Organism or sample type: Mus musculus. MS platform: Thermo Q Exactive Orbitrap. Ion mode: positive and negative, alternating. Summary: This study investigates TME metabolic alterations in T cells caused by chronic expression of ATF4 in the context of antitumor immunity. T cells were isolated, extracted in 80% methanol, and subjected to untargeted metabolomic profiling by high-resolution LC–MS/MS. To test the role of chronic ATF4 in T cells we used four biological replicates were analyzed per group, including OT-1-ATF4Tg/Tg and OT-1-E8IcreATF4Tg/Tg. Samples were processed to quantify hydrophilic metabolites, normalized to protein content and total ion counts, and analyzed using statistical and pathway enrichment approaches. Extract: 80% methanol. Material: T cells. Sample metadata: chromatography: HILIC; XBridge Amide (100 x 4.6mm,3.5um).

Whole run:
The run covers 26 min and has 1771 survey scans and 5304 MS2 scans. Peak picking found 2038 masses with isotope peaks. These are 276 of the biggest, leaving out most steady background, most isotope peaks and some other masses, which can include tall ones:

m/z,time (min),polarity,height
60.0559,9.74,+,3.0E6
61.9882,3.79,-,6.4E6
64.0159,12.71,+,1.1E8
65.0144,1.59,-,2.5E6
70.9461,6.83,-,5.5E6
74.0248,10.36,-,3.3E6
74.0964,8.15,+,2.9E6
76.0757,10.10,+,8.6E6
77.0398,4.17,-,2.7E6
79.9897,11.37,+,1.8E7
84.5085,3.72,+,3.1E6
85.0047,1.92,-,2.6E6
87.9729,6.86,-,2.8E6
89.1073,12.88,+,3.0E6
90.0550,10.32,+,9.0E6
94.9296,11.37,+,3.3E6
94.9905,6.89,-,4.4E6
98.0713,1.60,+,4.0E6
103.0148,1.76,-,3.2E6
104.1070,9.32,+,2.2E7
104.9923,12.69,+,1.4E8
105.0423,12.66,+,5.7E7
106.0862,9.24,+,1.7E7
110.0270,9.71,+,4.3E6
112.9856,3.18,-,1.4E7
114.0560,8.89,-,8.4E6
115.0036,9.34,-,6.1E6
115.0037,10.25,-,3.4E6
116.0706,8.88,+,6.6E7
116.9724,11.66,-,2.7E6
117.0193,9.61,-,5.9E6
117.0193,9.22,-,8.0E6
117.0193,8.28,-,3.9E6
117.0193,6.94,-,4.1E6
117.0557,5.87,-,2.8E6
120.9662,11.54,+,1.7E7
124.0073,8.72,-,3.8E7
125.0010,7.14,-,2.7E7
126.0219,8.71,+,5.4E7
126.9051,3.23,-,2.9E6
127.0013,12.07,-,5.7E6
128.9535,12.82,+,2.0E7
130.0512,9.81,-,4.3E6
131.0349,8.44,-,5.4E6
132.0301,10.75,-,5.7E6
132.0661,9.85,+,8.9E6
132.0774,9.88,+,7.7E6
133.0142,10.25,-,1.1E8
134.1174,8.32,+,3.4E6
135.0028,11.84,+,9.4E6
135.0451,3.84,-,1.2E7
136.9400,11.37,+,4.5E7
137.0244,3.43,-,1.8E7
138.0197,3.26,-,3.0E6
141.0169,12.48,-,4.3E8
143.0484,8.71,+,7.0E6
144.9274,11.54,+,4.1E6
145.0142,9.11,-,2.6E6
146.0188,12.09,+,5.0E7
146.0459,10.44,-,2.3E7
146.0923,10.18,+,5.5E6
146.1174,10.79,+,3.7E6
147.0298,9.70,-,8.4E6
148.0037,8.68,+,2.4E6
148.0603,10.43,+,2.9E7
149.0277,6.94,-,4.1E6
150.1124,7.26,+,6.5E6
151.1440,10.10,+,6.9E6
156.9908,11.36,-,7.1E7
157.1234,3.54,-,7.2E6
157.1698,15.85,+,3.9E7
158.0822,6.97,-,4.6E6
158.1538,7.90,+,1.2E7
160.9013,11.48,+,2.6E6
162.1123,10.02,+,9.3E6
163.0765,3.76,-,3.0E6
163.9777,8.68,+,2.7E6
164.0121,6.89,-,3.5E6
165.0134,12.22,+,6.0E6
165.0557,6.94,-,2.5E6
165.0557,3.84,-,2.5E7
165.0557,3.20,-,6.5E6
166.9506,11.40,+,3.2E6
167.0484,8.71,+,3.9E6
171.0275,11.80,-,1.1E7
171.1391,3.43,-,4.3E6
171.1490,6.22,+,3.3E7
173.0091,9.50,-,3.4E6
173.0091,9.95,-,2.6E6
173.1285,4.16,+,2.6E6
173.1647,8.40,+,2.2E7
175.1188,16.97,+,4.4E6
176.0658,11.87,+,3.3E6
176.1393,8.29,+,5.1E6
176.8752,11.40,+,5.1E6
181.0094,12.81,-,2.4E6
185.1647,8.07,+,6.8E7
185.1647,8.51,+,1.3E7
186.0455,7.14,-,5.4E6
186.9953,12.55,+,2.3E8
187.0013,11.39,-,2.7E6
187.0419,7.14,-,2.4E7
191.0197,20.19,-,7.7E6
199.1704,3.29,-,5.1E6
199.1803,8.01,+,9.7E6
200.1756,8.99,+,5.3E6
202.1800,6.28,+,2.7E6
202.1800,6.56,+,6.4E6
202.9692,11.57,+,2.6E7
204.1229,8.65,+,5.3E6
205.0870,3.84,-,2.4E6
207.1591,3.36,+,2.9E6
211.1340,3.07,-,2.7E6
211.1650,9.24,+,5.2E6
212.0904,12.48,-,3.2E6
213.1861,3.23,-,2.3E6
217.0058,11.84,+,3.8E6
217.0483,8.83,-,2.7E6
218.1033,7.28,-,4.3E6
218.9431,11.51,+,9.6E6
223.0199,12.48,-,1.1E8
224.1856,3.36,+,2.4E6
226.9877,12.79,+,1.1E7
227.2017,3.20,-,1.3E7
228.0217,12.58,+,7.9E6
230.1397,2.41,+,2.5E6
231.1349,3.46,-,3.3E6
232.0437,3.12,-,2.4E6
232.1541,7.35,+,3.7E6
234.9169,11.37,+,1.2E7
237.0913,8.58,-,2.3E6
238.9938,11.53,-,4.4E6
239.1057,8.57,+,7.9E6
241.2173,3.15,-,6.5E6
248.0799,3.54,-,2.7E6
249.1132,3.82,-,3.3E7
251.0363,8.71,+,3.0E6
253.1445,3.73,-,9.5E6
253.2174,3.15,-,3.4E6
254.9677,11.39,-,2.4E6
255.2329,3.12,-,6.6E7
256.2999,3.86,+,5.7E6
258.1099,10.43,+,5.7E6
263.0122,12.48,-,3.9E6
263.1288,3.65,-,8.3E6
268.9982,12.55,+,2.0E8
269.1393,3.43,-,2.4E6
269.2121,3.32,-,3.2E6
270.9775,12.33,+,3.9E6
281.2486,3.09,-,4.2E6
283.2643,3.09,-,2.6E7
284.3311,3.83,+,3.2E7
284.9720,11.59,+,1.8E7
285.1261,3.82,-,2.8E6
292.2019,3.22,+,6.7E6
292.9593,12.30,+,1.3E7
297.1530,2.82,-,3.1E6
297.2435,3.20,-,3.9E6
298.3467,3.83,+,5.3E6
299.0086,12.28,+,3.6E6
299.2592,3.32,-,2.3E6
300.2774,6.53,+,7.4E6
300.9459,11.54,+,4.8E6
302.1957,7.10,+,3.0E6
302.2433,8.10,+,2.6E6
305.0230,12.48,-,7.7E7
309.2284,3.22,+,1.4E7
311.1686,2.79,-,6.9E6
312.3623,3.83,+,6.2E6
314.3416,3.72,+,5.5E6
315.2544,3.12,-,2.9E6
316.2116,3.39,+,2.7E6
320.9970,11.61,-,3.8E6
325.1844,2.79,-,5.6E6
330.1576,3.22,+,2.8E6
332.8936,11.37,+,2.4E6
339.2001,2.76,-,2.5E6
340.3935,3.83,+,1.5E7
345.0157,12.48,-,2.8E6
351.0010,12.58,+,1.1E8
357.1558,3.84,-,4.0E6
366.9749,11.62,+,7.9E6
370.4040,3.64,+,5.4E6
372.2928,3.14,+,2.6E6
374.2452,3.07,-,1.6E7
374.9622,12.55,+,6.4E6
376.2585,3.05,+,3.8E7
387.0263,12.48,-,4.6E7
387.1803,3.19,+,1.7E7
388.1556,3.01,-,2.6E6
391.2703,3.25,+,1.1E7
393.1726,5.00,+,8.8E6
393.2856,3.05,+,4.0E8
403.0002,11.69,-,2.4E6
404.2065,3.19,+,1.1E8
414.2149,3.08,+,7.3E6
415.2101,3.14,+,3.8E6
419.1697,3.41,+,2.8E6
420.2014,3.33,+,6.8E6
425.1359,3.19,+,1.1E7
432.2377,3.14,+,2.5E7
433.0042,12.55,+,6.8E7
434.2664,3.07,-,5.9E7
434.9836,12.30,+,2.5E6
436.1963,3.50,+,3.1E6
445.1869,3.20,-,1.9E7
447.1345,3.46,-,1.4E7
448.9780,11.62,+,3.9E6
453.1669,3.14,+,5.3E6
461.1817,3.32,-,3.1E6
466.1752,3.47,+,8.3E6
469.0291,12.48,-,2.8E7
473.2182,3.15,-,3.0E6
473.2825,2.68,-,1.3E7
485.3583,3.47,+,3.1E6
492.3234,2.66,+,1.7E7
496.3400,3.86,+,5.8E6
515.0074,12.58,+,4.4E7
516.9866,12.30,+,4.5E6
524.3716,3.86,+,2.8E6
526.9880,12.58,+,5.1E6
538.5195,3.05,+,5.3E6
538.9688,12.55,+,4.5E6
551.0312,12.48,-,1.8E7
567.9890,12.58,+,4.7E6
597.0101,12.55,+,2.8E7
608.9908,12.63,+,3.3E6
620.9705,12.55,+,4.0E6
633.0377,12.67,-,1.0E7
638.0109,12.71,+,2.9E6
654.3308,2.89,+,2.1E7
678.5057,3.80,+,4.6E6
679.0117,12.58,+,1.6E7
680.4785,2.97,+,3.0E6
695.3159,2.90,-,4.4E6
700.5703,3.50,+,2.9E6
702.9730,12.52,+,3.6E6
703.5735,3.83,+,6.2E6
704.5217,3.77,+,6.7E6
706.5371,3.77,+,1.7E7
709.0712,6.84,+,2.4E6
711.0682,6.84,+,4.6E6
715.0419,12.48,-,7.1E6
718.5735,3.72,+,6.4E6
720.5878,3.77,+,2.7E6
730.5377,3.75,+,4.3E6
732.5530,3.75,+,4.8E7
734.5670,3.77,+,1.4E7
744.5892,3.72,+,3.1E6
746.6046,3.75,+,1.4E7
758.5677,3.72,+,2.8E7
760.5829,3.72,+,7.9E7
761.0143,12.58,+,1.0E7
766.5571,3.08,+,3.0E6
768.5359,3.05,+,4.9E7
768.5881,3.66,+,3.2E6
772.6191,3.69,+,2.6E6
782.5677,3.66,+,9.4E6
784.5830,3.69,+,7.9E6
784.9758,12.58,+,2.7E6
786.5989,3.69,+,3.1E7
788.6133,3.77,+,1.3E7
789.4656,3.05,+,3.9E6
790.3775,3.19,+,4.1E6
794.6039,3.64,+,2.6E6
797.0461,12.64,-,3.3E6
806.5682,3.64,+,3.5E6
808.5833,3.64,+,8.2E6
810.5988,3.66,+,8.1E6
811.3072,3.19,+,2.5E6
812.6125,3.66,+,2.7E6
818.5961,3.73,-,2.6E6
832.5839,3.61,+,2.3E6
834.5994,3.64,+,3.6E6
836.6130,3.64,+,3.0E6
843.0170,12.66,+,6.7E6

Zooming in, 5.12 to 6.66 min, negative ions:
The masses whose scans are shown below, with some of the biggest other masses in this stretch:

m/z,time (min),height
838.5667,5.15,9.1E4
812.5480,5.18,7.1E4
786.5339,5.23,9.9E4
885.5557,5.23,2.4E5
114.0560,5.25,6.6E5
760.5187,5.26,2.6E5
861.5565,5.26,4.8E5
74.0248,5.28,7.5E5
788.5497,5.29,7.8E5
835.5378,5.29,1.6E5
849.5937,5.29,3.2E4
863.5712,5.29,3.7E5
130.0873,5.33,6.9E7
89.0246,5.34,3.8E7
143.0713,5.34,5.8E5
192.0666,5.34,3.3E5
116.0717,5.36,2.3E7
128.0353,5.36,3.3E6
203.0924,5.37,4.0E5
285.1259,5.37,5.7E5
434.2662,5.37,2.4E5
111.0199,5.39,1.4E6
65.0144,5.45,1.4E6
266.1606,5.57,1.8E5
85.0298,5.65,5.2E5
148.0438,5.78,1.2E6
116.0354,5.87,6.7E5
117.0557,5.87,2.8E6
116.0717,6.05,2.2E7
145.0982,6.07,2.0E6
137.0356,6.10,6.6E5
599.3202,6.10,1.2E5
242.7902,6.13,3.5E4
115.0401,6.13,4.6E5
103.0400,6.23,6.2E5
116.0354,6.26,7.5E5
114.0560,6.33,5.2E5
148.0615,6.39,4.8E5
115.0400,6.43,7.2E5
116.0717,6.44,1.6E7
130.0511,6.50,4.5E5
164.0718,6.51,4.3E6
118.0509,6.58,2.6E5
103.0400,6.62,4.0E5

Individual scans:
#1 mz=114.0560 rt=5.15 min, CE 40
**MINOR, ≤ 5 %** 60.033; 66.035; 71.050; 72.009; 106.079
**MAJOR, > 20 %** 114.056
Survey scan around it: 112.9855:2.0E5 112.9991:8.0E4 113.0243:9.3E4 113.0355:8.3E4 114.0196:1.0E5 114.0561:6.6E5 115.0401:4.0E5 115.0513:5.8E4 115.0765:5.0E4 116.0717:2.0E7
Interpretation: Ion C5H8NO2-, likely [M-H]- of C5H9NO2; structure open. Estimated probability 0.89.
Peak formulas, by exact mass:
66.035: C4H4N- loss of CH4O2
71.050: C4H7O- loss of HNCO
72.009: C2H2NO2- loss of C3H6
114.056: precursor
Structure candidates for C5H9NO2 [M-H]-, most likely first:
norcoronamic acid, CC1CC1(N)C(=O)O: 5%
CC(CO)CN=C=O (in silico): 3%
N-Allylglycine, C=CCNCC(=O)O: 3%
other: 89%

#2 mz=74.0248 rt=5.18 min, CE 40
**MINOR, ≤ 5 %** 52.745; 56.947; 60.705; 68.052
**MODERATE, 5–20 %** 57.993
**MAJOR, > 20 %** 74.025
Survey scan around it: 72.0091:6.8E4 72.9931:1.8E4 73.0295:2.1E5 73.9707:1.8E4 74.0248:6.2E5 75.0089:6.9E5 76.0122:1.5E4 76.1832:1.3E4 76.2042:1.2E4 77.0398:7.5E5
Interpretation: Ion C2H4NO2-, likely [M-H]- of C2H5NO2; structure open. Estimated probability 0.82.
Peak formulas, by exact mass:
57.993: CNO2- loss of CH4
74.025: precursor
Structure candidates for C2H5NO2 [M-H]-, most likely first:
Acetohydroxamic acid, CC(=O)NO: 41%
Glycine, NCC(=O)O: 3%
other: 56%

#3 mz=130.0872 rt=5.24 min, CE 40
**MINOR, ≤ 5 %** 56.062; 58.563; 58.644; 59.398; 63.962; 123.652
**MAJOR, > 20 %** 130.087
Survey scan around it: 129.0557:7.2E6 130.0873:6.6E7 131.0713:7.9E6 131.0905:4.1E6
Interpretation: Composition C6H12NO2-; not identified further. A better scan would help confirm this.

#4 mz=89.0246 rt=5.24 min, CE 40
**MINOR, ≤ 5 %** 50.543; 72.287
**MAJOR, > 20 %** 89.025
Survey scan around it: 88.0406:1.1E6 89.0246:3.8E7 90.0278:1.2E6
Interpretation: Composition C3H5O3-; not identified further. A better scan would help confirm this.

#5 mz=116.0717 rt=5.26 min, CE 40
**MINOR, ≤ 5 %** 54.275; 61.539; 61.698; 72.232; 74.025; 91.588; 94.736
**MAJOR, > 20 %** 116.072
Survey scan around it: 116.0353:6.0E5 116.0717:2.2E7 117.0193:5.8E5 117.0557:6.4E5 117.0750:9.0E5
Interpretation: Composition C5H10NO2-; not identified further. A better scan would help confirm this.

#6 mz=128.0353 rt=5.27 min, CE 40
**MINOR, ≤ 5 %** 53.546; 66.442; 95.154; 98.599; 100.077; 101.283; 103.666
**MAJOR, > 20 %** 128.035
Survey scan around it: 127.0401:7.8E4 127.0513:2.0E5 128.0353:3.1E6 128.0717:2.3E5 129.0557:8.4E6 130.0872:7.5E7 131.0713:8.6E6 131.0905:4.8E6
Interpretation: Composition C5H6NO3-; not identified further. A better scan would help confirm this.

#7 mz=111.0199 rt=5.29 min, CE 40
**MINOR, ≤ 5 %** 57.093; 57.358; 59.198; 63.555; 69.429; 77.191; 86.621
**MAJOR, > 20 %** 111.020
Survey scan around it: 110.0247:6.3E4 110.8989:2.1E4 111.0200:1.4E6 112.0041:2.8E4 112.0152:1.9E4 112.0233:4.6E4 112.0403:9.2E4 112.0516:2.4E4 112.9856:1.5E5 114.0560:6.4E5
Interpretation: Composition C4H3N2O2-; not identified further. A better scan would help confirm this.

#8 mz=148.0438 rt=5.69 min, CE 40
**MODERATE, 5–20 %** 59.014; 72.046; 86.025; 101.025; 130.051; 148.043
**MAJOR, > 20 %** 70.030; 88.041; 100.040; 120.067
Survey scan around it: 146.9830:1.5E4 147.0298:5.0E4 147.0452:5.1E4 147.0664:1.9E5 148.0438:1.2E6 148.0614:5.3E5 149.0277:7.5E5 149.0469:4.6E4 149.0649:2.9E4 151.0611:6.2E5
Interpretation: Composition C5H10NO2S-; not identified further. Estimated probability 0.94. Likely class: Carboxylic acids and derivatives.
Peak formulas, by exact mass:
59.014: C2H3O2- loss of C3H7NS
70.030: C3H4NO- loss of C2H6OS
72.046: C3H6NO- loss of C2H4OS
86.025: C3H4NO2- loss of C2H6S
88.041: C3H6NO2- loss of C2H4S
100.040: C4H6NO2- loss of CH4S
148.043: precursor

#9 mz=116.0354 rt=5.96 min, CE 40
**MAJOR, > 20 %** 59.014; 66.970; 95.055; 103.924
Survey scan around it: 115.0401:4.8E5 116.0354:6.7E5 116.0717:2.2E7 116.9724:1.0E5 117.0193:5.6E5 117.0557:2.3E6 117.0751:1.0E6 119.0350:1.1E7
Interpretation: Best ion formula, uncertain: C4H6NO3-. The spectrum may be mixed.

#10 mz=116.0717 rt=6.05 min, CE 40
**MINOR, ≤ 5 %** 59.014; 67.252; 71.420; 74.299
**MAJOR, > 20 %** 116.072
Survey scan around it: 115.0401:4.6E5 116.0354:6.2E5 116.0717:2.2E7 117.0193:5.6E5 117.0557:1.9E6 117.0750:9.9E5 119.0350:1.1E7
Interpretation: Composition C5H10NO2-; not identified further. A better scan would help confirm this.

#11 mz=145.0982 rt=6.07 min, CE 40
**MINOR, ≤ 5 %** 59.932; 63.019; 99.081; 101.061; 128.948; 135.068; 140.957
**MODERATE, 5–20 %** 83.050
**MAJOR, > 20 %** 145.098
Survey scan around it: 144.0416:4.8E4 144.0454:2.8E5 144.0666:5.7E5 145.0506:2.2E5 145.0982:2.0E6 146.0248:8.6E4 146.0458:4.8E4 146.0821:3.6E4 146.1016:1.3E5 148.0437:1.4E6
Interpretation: Composition C6H13N2O2-; not identified further.

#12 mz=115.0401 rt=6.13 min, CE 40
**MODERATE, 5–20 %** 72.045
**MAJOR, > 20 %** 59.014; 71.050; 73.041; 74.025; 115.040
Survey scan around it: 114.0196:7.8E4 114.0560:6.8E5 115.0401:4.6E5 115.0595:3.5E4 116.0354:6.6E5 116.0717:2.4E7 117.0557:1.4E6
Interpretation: Ion C5H7O3-, likely [M-H]- of C5H8O3; structure open.

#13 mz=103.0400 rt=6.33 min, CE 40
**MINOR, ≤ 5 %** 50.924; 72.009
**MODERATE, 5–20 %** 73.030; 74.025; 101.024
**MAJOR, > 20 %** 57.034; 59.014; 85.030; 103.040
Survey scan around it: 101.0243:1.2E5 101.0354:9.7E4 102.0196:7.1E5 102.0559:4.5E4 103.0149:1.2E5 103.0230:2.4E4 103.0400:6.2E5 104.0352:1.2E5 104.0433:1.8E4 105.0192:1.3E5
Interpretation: Composition C4H7O3-; not identified further. Estimated probability 1.00.
Peak formulas, by exact mass:
57.034: C3H5O- loss of CH2O2
59.014: C2H3O2- loss of C2H4O
73.030: C3H5O2- loss of CH2O
85.030: C4H5O2- loss of H2O
103.040: precursor

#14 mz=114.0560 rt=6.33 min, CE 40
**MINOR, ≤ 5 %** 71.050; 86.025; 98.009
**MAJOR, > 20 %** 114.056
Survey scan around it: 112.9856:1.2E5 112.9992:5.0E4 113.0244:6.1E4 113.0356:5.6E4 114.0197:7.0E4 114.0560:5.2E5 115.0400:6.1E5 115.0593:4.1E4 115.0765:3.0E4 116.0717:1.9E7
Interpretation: Ion C5H8NO2-, likely [M-H]- of C5H9NO2; structure open. Estimated probability 0.92.
Peak formulas, by exact mass:
71.050: C4H7O- loss of HNCO
86.025: C3H4NO2- loss of C2H4
114.056: precursor

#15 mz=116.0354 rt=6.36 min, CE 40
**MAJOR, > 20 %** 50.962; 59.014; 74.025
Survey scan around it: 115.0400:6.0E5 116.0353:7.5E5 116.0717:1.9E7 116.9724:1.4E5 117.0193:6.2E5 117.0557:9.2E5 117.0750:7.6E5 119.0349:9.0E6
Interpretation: Ion C4H6NO3-, likely [M-H]- of C4H7NO3; structure open. Estimated probability 0.74. The spectrum may be mixed.
Peak formulas, by exact mass:
59.014: C2H3O2- loss of C2H3NO
74.025: C2H4NO2- loss of C2H2O

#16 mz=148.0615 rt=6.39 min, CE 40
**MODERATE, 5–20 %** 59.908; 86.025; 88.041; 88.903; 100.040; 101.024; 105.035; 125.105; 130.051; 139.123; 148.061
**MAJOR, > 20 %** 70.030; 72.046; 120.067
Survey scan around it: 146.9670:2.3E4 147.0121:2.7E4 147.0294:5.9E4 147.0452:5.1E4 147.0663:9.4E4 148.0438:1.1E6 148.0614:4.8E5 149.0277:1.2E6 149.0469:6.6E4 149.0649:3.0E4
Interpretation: Composition C5H10NO4-; not identified further. Estimated probability 1.00.
Peak formulas, by exact mass:
70.030: C3H4NO- loss of C2H6O3
72.046: C3H6NO- loss of C2H4O3
86.025: C3H4NO2- loss of C2H6O2
88.041: C3H6NO2- loss of C2H4O2
100.040: C4H6NO2- loss of CH4O2
101.024: C4H5O3- loss of CH5NO
120.067: C4H10NO3- loss of CO
130.051: C5H8NO3- loss of H2O
148.061: precursor

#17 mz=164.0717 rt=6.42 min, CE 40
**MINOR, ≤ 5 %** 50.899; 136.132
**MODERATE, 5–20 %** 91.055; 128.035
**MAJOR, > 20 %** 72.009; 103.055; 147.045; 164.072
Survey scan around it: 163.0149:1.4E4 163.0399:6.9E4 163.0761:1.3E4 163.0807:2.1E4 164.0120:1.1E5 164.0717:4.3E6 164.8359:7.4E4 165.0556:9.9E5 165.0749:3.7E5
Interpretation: Phenylalanine, NC(Cc1ccccc1)C(=O)O; C9H11NO2, [M-H]-. No standard was run. Estimated probability 0.95. Likely class: Carboxylic acids and derivatives.
Peak formulas, by exact mass:
72.009: C2H2NO2- loss of C7H8
91.055: C7H7- (*Cc1ccccc1)
103.055: C8H7- loss of CH3NO2
147.045: C9H7O2- loss of NH3
164.072: precursor
Structure candidates for C9H11NO2 [M-H]-, most likely first:
Phenylalanine, NC(Cc1ccccc1)C(=O)O: 95%
other: 5%

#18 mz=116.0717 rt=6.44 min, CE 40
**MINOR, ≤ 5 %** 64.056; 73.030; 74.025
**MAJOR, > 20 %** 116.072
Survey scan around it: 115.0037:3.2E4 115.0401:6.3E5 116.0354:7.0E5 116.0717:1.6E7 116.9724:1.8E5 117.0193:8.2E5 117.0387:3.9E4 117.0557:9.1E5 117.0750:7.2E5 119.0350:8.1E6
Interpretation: Composition C5H10NO2-; not identified further. Estimated probability 0.98.
Peak formulas, by exact mass:
73.030: C3H5O2- loss of C2H5N
74.025: C2H4NO2- loss of C3H6
116.072: precursor

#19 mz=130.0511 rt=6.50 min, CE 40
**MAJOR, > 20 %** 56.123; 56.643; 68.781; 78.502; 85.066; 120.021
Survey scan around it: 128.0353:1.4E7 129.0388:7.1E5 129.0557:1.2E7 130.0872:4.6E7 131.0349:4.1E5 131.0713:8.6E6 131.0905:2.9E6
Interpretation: Best ion formula, uncertain: C5H8NO3-. A better scan would help confirm this. The spectrum may be mixed.

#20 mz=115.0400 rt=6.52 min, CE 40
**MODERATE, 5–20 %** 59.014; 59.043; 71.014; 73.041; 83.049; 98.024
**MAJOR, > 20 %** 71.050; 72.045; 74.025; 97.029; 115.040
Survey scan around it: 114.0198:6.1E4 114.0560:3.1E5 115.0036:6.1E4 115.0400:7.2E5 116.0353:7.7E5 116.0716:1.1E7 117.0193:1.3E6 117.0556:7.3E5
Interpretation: Ion C5H7O3-, likely [M-H]- of C5H8O3; structure open. Estimated probability 0.97. Likely class: Fatty Acyls.
Peak formulas, by exact mass:
59.014: C2H3O2- loss of C3H4O
71.014: C3H3O2- loss of C2H4O
71.050: C4H7O- loss of CO2
97.029: C5H5O2- loss of H2O
115.040: precursor
Structure candidates for C5H8O3 [M-H]-, most likely first:
5-oxopentanoate, O=CCCCC(=O)O: 41%
Levulinic acid, CC(=O)CCC(=O)O: 4%
other: 55%

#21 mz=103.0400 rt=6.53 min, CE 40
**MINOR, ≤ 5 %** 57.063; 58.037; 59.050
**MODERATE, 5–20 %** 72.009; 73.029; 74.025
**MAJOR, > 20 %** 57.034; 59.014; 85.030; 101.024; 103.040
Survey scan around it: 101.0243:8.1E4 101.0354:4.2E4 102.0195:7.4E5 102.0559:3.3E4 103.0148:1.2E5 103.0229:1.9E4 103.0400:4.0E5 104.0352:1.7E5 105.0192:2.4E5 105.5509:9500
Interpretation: Composition C4H7O3-; not identified further. Estimated probability 1.00.
Peak formulas, by exact mass:
57.034: C3H5O- loss of CH2O2
59.014: C2H3O2- loss of C2H4O
59.050: C3H7O- loss of CO2
73.029: C3H5O2- loss of CH2O
85.030: C4H5O2- loss of H2O
103.040: precursor

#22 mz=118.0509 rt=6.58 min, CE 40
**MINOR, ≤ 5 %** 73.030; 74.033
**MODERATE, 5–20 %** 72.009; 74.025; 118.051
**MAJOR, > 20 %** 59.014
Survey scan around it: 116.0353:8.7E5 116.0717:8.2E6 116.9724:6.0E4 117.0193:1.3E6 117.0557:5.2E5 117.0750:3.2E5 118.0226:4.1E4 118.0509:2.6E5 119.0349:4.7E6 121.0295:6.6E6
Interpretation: Ion C4H8NO3-, likely [M-H]- of C4H9NO3; structure open. Estimated probability 0.95. Likely class: Carboxylic acids and derivatives.
Peak formulas, by exact mass:
59.014: C2H3O2- loss of C2H5NO
72.009: C2H2NO2- loss of C2H6O
74.025: C2H4NO2- loss of C2H4O
118.051: precursor
Structure candidates for C4H9NO3 [M-H]-, most likely first:
threonine, CC(O)C(N)C(=O)O: 22%
N-hydroxy-N-(2-hydroxyethyl)acetamide, CC(=O)N(O)CCO: 9%
.gamma.-Amino-.beta.-hydroxybutyric acid, NCC(O)CC(=O)O: 8%
N-ethoxy-N-hydroxyacetamide, CCON(O)C(C)=O: 8%
N-hydroxy-N-(1-hydroxyethyl)acetamide, CC(=O)N(O)C(C)O: 5%
other: 48%

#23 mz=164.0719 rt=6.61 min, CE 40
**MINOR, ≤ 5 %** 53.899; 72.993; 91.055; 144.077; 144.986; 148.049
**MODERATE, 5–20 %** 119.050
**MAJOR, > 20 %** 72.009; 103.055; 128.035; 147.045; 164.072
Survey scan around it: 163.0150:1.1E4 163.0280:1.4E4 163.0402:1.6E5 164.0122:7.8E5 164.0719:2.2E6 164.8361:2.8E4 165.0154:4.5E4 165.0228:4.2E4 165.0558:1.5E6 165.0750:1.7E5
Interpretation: Phenylalanine, NC(Cc1ccccc1)C(=O)O; C9H11NO2, [M-H]-. No standard was run. Estimated probability 0.94. Likely class: Carboxylic acids and derivatives.
Peak formulas, by exact mass:
72.009: C2H2NO2- loss of C7H8
103.055: C8H7- loss of CH3NO2
119.050: C8H7O- loss of CH3NO
147.045: C9H7O2- loss of NH3
164.072: precursor
Structure candidates for C9H11NO2 [M-H]-, most likely first:
Phenylalanine, NC(Cc1ccccc1)C(=O)O: 94%
other: 6%

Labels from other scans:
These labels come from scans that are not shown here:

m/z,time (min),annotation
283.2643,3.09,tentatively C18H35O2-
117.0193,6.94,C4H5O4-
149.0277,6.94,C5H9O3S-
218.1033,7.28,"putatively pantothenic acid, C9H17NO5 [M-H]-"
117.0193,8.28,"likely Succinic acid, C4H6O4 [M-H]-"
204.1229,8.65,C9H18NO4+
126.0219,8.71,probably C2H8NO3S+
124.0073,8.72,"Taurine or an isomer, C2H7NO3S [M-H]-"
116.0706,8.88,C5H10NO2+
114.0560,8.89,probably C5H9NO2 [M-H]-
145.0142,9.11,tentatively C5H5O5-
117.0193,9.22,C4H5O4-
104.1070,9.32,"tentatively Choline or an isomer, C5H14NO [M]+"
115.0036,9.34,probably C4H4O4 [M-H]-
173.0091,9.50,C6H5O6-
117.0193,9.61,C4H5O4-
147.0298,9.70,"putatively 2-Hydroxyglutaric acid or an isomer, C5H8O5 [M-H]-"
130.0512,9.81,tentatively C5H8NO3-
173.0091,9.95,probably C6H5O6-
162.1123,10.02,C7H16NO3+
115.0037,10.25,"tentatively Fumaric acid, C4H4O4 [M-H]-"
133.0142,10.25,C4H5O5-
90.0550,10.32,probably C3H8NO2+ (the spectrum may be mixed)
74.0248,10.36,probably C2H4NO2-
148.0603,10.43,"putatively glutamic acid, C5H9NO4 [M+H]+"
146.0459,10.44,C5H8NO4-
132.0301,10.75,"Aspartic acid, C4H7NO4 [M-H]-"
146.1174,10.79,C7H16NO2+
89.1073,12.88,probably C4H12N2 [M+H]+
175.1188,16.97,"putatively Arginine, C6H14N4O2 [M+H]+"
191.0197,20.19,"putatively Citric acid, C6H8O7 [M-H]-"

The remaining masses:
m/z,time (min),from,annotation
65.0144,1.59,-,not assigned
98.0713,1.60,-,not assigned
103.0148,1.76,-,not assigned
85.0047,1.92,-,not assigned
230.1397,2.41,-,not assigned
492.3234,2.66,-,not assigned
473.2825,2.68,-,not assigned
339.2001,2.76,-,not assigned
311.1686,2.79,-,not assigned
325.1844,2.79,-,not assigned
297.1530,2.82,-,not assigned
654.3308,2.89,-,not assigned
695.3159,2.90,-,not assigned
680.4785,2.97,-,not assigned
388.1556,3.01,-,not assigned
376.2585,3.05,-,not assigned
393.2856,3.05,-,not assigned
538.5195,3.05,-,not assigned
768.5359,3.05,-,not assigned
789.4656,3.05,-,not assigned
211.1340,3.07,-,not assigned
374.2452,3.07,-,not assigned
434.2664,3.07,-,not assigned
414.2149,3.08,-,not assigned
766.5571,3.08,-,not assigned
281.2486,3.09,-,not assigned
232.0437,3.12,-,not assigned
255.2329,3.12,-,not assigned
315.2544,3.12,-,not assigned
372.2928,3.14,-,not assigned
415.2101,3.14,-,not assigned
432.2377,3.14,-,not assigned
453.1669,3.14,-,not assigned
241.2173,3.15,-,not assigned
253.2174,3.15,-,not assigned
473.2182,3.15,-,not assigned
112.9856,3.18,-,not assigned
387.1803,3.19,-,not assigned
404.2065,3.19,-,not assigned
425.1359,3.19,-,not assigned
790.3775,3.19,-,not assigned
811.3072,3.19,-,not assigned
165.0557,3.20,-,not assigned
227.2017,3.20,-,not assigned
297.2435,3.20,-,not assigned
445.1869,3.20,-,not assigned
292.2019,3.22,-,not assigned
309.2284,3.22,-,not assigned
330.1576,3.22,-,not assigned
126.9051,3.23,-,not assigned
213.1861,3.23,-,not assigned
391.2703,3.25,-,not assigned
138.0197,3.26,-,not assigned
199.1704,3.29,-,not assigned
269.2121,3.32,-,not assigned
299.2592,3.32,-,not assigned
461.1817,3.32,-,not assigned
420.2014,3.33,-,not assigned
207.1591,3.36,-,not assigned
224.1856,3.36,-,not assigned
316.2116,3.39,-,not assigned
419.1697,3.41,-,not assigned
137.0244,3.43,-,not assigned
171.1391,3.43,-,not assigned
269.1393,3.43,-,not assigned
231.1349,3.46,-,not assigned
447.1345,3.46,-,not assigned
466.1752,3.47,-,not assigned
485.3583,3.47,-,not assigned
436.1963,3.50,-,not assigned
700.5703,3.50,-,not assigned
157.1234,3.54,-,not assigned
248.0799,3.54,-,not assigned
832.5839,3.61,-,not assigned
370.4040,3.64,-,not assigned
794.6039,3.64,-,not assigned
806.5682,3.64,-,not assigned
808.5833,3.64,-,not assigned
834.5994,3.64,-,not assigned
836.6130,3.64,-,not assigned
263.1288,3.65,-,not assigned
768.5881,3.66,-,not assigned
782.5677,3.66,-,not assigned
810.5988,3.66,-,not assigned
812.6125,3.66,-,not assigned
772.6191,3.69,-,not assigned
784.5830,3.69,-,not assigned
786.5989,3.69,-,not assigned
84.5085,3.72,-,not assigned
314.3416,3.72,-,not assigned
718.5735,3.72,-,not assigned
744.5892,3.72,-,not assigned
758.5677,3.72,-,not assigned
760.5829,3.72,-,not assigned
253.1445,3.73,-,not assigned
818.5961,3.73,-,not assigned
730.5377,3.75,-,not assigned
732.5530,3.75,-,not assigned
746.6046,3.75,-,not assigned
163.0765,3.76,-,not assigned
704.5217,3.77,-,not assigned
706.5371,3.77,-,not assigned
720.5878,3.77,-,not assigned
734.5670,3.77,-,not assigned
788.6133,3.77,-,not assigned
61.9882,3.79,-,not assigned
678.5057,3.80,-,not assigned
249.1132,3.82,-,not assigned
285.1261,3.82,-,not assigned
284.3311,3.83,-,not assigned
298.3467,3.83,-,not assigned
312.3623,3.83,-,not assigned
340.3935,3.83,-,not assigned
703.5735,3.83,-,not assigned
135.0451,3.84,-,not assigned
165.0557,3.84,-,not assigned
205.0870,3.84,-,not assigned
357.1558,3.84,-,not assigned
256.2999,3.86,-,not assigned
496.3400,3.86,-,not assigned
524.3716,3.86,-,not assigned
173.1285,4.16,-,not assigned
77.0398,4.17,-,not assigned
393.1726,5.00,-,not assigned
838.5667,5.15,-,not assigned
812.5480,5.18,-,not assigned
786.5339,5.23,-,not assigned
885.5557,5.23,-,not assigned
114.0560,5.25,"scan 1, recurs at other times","probably C5H9NO2 [M-H]- (perhaps background, or a peak's tail)"
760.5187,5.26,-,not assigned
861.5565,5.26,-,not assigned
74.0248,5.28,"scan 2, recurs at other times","probably C2H5NO2 [M-H]- (perhaps background, or a peak's tail)"
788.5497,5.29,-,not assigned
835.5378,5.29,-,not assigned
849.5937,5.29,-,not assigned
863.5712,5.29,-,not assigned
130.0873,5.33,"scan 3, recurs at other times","probably C6H12NO2- (perhaps background, or a peak's tail)"
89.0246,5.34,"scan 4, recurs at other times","probably C3H5O3- (perhaps background, or a peak's tail)"
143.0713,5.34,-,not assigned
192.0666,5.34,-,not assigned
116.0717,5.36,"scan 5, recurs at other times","probably C5H10NO2- (perhaps background, or a peak's tail)"
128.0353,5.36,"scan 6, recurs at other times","probably C5H6NO3- (perhaps background, or a peak's tail)"
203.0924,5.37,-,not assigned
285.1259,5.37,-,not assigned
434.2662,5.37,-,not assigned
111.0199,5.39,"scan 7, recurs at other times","probably C4H3N2O2- (perhaps background, or a peak's tail)"
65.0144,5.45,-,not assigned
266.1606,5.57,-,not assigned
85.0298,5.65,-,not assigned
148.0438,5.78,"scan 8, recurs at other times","C5H10NO2S- (perhaps background, or a peak's tail)"
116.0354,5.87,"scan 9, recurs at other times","tentatively C4H6NO3- (the spectrum may be mixed) (perhaps background, or a peak's tail)"
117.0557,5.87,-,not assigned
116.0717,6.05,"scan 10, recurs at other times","probably C5H10NO2- (perhaps background, or a peak's tail)"
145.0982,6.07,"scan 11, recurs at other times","probably C6H13N2O2- (perhaps background, or a peak's tail)"
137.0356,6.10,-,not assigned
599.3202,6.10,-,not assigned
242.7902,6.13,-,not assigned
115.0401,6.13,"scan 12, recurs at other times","probably C5H8O3 [M-H]- (perhaps background, or a peak's tail)"
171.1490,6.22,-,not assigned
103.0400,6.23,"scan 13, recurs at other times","C4H7O3- (perhaps background, or a peak's tail)"
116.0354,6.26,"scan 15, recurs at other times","probably C4H7NO3 [M-H]- (the spectrum may be mixed) (perhaps background, or a peak's tail)"
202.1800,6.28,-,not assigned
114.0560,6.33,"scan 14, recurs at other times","probably C5H9NO2 [M-H]- (perhaps background, or a peak's tail)"
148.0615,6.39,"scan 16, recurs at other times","C5H10NO4- (perhaps background, or a peak's tail)"
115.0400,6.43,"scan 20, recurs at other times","probably C5H8O3 [M-H]- (perhaps background, or a peak's tail)"
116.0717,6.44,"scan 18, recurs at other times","C5H10NO2- (perhaps background, or a peak's tail)"
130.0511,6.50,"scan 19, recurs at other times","tentatively C5H8NO3- (the spectrum may be mixed) (perhaps background, or a peak's tail)"
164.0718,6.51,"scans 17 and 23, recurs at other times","Phenylalanine, C9H11NO2 [M-H]- (perhaps background, or a peak's tail)"
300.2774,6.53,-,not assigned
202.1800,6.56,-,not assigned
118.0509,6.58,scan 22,probably C4H9NO3 [M-H]-
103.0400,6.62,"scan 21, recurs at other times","C4H7O3- (perhaps background, or a peak's tail)"
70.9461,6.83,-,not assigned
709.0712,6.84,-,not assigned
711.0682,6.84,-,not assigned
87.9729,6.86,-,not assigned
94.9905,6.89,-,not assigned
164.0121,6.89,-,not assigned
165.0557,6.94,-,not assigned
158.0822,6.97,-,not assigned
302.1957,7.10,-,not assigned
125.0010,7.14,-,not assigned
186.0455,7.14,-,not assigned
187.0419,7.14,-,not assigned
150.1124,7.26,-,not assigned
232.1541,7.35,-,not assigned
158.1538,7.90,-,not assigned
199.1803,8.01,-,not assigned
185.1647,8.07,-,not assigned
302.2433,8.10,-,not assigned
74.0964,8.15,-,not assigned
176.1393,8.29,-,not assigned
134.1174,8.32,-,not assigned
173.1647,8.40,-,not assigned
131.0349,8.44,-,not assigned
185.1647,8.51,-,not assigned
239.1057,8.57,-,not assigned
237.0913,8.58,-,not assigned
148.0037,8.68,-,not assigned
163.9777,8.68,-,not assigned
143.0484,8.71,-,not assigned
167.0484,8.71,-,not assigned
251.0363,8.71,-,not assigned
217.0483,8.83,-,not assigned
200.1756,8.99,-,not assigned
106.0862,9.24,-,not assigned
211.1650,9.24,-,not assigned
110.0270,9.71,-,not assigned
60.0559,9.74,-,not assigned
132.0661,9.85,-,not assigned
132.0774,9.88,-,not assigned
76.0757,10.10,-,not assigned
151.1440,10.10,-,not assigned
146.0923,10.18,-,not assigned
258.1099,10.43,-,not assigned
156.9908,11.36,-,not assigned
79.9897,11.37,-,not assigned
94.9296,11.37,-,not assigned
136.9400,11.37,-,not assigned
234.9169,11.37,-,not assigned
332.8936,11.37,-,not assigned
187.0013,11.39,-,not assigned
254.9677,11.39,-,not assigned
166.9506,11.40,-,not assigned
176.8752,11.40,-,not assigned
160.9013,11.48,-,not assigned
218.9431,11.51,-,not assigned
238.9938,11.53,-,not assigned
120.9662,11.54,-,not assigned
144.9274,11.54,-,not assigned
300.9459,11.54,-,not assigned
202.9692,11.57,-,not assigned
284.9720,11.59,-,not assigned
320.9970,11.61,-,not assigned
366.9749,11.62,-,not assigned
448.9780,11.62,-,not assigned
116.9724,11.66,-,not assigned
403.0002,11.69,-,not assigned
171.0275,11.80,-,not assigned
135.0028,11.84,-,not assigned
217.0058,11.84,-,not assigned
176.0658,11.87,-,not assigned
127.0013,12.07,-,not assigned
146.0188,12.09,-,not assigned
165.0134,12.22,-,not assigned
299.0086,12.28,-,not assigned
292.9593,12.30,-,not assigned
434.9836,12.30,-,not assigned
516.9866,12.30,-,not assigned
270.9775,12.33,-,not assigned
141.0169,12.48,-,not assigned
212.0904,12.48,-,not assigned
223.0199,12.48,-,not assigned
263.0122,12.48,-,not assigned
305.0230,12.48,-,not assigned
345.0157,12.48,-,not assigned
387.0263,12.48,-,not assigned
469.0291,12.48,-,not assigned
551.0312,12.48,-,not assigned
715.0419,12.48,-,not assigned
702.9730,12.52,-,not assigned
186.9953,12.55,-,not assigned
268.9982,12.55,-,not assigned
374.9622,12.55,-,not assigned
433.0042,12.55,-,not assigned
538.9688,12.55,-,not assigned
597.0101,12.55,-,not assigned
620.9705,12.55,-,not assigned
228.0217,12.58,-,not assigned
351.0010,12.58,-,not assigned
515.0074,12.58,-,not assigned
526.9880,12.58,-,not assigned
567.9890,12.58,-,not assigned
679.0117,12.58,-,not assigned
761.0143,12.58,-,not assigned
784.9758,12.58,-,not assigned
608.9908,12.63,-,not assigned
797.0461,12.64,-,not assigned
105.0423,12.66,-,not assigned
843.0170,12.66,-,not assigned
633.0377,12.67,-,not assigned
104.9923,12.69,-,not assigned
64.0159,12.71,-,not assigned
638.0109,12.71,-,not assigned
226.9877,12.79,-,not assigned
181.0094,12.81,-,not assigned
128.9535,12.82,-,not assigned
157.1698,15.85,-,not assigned